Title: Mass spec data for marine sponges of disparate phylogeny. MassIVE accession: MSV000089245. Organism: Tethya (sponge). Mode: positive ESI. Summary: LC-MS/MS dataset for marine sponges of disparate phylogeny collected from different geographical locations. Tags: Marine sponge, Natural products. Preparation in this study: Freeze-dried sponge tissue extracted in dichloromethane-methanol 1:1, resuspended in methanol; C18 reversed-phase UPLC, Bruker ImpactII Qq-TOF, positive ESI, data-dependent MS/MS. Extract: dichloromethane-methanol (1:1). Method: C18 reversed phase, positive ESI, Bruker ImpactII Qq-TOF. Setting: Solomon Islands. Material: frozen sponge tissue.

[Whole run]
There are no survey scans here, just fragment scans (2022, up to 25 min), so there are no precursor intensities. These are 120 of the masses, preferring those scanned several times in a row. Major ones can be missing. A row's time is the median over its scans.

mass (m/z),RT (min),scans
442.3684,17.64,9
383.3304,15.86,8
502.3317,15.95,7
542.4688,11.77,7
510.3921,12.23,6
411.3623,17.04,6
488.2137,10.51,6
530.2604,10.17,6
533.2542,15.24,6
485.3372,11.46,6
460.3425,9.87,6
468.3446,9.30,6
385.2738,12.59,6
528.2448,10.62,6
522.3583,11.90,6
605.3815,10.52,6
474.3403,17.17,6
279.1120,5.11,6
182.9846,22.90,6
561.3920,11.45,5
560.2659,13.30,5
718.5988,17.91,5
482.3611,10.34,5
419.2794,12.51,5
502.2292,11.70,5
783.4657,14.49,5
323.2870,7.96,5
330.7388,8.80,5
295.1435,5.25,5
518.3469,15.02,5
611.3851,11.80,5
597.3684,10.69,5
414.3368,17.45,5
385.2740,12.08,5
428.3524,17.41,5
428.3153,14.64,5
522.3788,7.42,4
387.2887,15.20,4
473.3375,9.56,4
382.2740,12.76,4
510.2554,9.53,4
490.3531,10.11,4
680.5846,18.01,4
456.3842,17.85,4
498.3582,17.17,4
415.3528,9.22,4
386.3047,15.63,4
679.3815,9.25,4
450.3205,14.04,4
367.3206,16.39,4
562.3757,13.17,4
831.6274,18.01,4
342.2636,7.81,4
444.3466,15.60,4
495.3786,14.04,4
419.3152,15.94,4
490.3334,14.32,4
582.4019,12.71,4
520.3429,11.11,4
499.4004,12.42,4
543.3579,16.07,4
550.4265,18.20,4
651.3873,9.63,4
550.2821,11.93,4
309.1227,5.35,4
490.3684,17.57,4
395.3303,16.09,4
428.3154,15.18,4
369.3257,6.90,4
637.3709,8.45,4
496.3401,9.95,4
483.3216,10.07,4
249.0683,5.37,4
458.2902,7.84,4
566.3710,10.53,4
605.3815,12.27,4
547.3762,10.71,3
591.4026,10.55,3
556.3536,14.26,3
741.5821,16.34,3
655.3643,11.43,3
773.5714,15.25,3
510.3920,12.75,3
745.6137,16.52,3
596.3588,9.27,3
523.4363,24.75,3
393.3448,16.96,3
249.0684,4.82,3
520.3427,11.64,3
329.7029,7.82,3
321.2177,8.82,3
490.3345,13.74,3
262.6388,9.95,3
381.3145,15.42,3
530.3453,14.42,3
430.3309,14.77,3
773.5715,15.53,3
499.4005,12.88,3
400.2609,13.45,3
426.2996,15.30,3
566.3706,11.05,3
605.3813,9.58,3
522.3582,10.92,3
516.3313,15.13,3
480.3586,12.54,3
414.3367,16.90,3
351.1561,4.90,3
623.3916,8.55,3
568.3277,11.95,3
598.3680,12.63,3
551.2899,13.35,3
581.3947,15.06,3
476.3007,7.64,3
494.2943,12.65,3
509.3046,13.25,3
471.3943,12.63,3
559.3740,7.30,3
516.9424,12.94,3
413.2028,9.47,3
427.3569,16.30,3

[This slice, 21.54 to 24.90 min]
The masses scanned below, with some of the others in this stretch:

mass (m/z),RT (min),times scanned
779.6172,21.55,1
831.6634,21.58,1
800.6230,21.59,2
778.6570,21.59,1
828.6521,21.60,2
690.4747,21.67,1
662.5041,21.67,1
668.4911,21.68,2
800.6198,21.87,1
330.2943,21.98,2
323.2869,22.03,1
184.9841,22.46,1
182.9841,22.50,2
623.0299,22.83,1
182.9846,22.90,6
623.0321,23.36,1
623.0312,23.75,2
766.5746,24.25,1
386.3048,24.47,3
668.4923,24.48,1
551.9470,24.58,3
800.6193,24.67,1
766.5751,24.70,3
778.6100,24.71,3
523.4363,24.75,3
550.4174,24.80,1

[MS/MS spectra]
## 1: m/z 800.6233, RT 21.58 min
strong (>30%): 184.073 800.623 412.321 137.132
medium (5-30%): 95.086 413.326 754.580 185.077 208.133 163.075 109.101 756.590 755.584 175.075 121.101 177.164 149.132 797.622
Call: Neutral losses: C2H6O to 754.580. Small ions: 149.132 C11H17+, 109.101 C8H13+, 95.086 C7H11+.

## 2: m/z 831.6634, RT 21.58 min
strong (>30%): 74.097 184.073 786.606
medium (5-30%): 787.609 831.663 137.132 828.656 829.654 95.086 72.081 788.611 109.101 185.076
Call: Neutral losses: C2H7N to 786.606. Small ions: 109.101 C8H13+, 95.086 C7H11+, 74.097 C4H12N+, 72.081 C4H10N+.

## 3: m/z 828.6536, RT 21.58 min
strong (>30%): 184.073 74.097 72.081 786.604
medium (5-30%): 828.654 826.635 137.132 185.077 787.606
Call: Neutral losses: C3H6 to 786.604. Small ions: 74.097 C4H12N+, 72.081 C4H10N+.

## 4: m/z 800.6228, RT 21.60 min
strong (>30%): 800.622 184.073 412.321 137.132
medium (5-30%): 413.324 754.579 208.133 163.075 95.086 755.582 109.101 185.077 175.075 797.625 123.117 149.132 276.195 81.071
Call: Neutral losses: C2H6O to 754.579. Small ions: 149.132 C11H17+, 109.101 C8H13+, 95.086 C7H11+, 81.071 C6H9+.

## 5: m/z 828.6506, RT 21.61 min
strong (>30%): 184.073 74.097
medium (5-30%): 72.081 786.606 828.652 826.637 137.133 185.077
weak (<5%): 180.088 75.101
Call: The ion is best explained as C47H91NO8P+.
Peak formulas, by exact mass:
72.081 C4H10N+
74.097 C4H12N+
184.073 C5H15NO4P+
786.606 C44H85NO8P+ loss of C3H6
828.652 C47H91NO8P+ precursor

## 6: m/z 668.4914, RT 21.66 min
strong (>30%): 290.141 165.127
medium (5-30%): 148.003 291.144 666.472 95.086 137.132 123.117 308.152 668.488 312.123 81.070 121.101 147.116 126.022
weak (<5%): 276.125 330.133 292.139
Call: Small ions: 95.086 C7H11+, 81.070 C6H9+.

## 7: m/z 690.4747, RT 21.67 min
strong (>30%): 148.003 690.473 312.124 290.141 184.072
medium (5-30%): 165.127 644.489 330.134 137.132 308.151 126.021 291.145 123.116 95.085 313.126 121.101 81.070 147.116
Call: Small ions: 95.085 C7H11+, 81.070 C6H9+.

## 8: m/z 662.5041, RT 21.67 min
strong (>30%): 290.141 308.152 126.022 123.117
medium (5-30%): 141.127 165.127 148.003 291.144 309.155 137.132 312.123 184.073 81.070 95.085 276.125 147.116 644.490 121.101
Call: Small ions: 95.085 C7H11+, 81.070 C6H9+. Candidate ion formulas, none certain: C36H72NO7S+, score 0.43.

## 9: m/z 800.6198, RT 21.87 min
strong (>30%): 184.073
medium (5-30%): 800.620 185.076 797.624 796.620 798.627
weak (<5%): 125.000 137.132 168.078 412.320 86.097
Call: Composition C45H87NO8P+; not identified further. Class: Glycerophospholipids.
Peak formulas, by exact mass:
125.000 C2H6O4P+
184.073 C5H15NO4P+
800.620 C45H87NO8P+ precursor

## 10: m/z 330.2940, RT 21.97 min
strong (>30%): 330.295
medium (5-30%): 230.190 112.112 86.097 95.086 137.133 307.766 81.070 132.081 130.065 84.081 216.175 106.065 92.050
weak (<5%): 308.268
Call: Small ions: 130.065 C9H8N+, 112.112 C7H14N+, 106.065 C7H8N+, 95.086 C7H11+, 92.050 C6H6N+, 86.097 C5H12N+, 84.081 C5H10N+, 81.070 C6H9+. Possible markers: 130.065 (indole methylene), 86.097 (leucine or isoleucine immonium), 84.081 (lysine or pipecolate immonium).

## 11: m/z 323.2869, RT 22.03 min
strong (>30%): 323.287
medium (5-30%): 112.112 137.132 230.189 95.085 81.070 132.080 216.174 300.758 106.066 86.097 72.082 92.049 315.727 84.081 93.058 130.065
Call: Small ions: 112.112 C7H14N+, 106.066 C7H8N+, 95.085 C7H11+, 92.049 C6H6N+, 86.097 C5H12N+, 84.081 C5H10N+, 81.070 C6H9+, 72.082 C4H10N+. Possible markers: 86.097 (leucine or isoleucine immonium), 84.081 (lysine or pipecolate immonium).

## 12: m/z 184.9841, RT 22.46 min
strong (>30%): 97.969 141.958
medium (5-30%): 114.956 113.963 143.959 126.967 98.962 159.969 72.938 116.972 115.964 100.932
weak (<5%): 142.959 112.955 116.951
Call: Likely inorganic or metal-containing ion.

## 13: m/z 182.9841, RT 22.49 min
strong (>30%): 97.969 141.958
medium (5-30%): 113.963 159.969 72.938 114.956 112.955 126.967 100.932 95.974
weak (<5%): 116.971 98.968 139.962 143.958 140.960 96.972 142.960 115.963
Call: Likely inorganic or metal-containing ion.

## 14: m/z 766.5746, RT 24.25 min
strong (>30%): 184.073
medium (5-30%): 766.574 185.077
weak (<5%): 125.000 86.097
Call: Composition C44H81NO7P+; not identified further.
Peak formulas, by exact mass:
125.000 C2H6O4P+
184.073 C5H15NO4P+
766.574 C44H81NO7P+ precursor

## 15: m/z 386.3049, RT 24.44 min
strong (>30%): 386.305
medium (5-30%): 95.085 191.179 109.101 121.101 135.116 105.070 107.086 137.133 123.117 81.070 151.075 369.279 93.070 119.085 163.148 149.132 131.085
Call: Likely formula C25H39NO2 ([M+H]+, ion C25H40NO2+).
Peak formulas, by exact mass:
81.070 C6H9+
93.070 C7H9+
95.085 C7H11+
105.070 C8H9+
107.086 C8H11+
109.101 C8H13+
119.085 C9H11+
131.085 C10H11+
149.132 C11H17+
151.075 C9H11O2+
163.148 C12H19+
191.179 C14H23+ loss of C11H17NO2
369.279 C25H37O2+ loss of NH3
386.305 C25H40NO2+ precursor

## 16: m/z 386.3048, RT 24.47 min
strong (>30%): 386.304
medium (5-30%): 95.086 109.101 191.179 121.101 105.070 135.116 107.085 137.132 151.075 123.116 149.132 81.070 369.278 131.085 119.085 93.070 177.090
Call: Likely formula C25H39NO2 ([M+H]+, ion C25H40NO2+).
Peak formulas, by exact mass:
81.070 C6H9+
93.070 C7H9+
95.086 C7H11+
105.070 C8H9+
107.085 C8H11+
109.101 C8H13+
119.085 C9H11+
131.085 C10H11+
149.132 C11H17+
151.075 C9H11O2+
177.090 C11H13O2+
191.179 C14H23+ loss of C11H17NO2
369.278 C25H37O2+ loss of NH3
386.304 C25H40NO2+ precursor

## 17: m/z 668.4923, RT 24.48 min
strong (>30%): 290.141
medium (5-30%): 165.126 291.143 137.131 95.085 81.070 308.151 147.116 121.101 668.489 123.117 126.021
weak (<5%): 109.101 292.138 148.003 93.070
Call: Small ions: 95.085 C7H11+, 81.070 C6H9+.

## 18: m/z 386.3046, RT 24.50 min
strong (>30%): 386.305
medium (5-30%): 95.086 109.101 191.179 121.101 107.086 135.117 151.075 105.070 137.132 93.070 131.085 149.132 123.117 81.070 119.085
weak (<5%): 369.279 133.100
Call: Likely formula C25H39NO2 ([M+H]+, ion C25H40NO2+).
Peak formulas, by exact mass:
81.070 C6H9+
93.070 C7H9+
95.086 C7H11+
105.070 C8H9+
107.086 C8H11+
109.101 C8H13+
119.085 C9H11+
131.085 C10H11+
149.132 C11H17+
151.075 C9H11O2+
191.179 C14H23+ loss of C11H17NO2
369.279 C25H37O2+ loss of NH3
386.305 C25H40NO2+ precursor

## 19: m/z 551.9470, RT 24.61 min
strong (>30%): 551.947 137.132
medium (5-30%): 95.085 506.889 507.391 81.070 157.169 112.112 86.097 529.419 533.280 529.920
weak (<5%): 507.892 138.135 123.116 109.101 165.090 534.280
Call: Neutral losses: C2H7N to 506.889. Small ions: 157.169 C9H21N2+, 112.112 C7H14N+, 109.101 C8H13+, 95.085 C7H11+, 86.097 C5H12N+, 81.070 C6H9+.

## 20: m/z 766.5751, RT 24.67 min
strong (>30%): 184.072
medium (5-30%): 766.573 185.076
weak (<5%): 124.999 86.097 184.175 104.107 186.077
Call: Lipid: PC O-36:5 (C44H80NO7P, [M+H]+).
Peak formulas, by exact mass:
86.097 C5H12N+
124.999 C2H6O4P+
184.072 C5H15NO4P+
766.573 C44H81NO7P+ precursor

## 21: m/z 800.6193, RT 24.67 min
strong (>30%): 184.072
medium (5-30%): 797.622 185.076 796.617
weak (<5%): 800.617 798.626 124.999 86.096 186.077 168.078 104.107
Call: Composition C45H87NO8P+; not identified further.
Peak formulas, by exact mass:
124.999 C2H6O4P+
184.072 C5H15NO4P+
800.617 C45H87NO8P+ precursor

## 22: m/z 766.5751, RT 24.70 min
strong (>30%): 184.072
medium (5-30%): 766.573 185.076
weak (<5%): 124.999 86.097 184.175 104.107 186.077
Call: ether phosphatidylcholine; PC O-36:5; C44H80NO7P; [M+H]+.
Peak formulas, by exact mass:
184.072 C5H15NO4P+
766.573 C44H81NO7P+ precursor

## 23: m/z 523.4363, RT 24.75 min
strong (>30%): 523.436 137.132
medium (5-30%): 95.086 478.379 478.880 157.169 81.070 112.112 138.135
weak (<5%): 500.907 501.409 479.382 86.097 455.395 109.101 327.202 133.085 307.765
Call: Neutral losses: C2H7N to 478.379. Small ions: 157.169 C9H21N2+, 112.112 C7H14N+, 109.101 C8H13+, 95.086 C7H11+, 86.097 C5H12N+, 81.070 C6H9+.

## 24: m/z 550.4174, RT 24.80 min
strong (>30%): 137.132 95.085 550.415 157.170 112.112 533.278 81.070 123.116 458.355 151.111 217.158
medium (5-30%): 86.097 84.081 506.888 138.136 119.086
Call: Small ions: 157.170 C9H21N2+, 119.086 C9H11+, 112.112 C7H14N+, 95.085 C7H11+, 86.097 C5H12N+, 84.081 C5H10N+, 81.070 C6H9+. Possible markers: 86.097 (leucine or isoleucine immonium), 84.081 (lysine or pipecolate immonium).

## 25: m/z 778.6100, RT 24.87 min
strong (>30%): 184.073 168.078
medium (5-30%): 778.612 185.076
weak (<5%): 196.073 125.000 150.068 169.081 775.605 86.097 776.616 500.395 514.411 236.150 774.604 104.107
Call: Likely the lipid PC O-38:4 (C46H86NO7P, [M+H-H2O]+).
Peak formulas, by exact mass:
168.078 C5H15NO3P+
184.073 C5H15NO4P+
196.073 C6H15NO4P+
778.612 C46H85NO6P+ precursor

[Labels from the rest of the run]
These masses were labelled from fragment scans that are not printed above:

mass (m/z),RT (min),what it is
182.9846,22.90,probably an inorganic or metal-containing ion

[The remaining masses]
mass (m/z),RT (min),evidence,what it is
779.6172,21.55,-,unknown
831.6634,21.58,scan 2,unknown
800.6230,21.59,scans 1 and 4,unknown
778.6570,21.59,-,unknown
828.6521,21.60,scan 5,C47H91NO8P+
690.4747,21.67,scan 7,unknown
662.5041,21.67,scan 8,unknown
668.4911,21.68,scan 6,unknown
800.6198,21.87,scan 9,C45H87NO8P+
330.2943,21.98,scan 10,unknown
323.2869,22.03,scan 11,unknown
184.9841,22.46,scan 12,probably an inorganic or metal-containing ion
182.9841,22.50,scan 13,probably an inorganic or metal-containing ion
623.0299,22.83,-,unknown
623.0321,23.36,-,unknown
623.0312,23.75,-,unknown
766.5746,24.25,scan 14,C44H81NO7P+
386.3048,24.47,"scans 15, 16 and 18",probably C25H39NO2 [M+H]+
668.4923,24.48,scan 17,unknown
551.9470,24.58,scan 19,unknown
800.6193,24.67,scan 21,C45H87NO8P+
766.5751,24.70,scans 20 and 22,"PC O-36:5, C44H80NO7P [M+H]+"
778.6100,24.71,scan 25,"likely PC O-38:4, C46H86NO7P [M+H-H2O]+"
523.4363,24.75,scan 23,unknown
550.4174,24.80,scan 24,unknown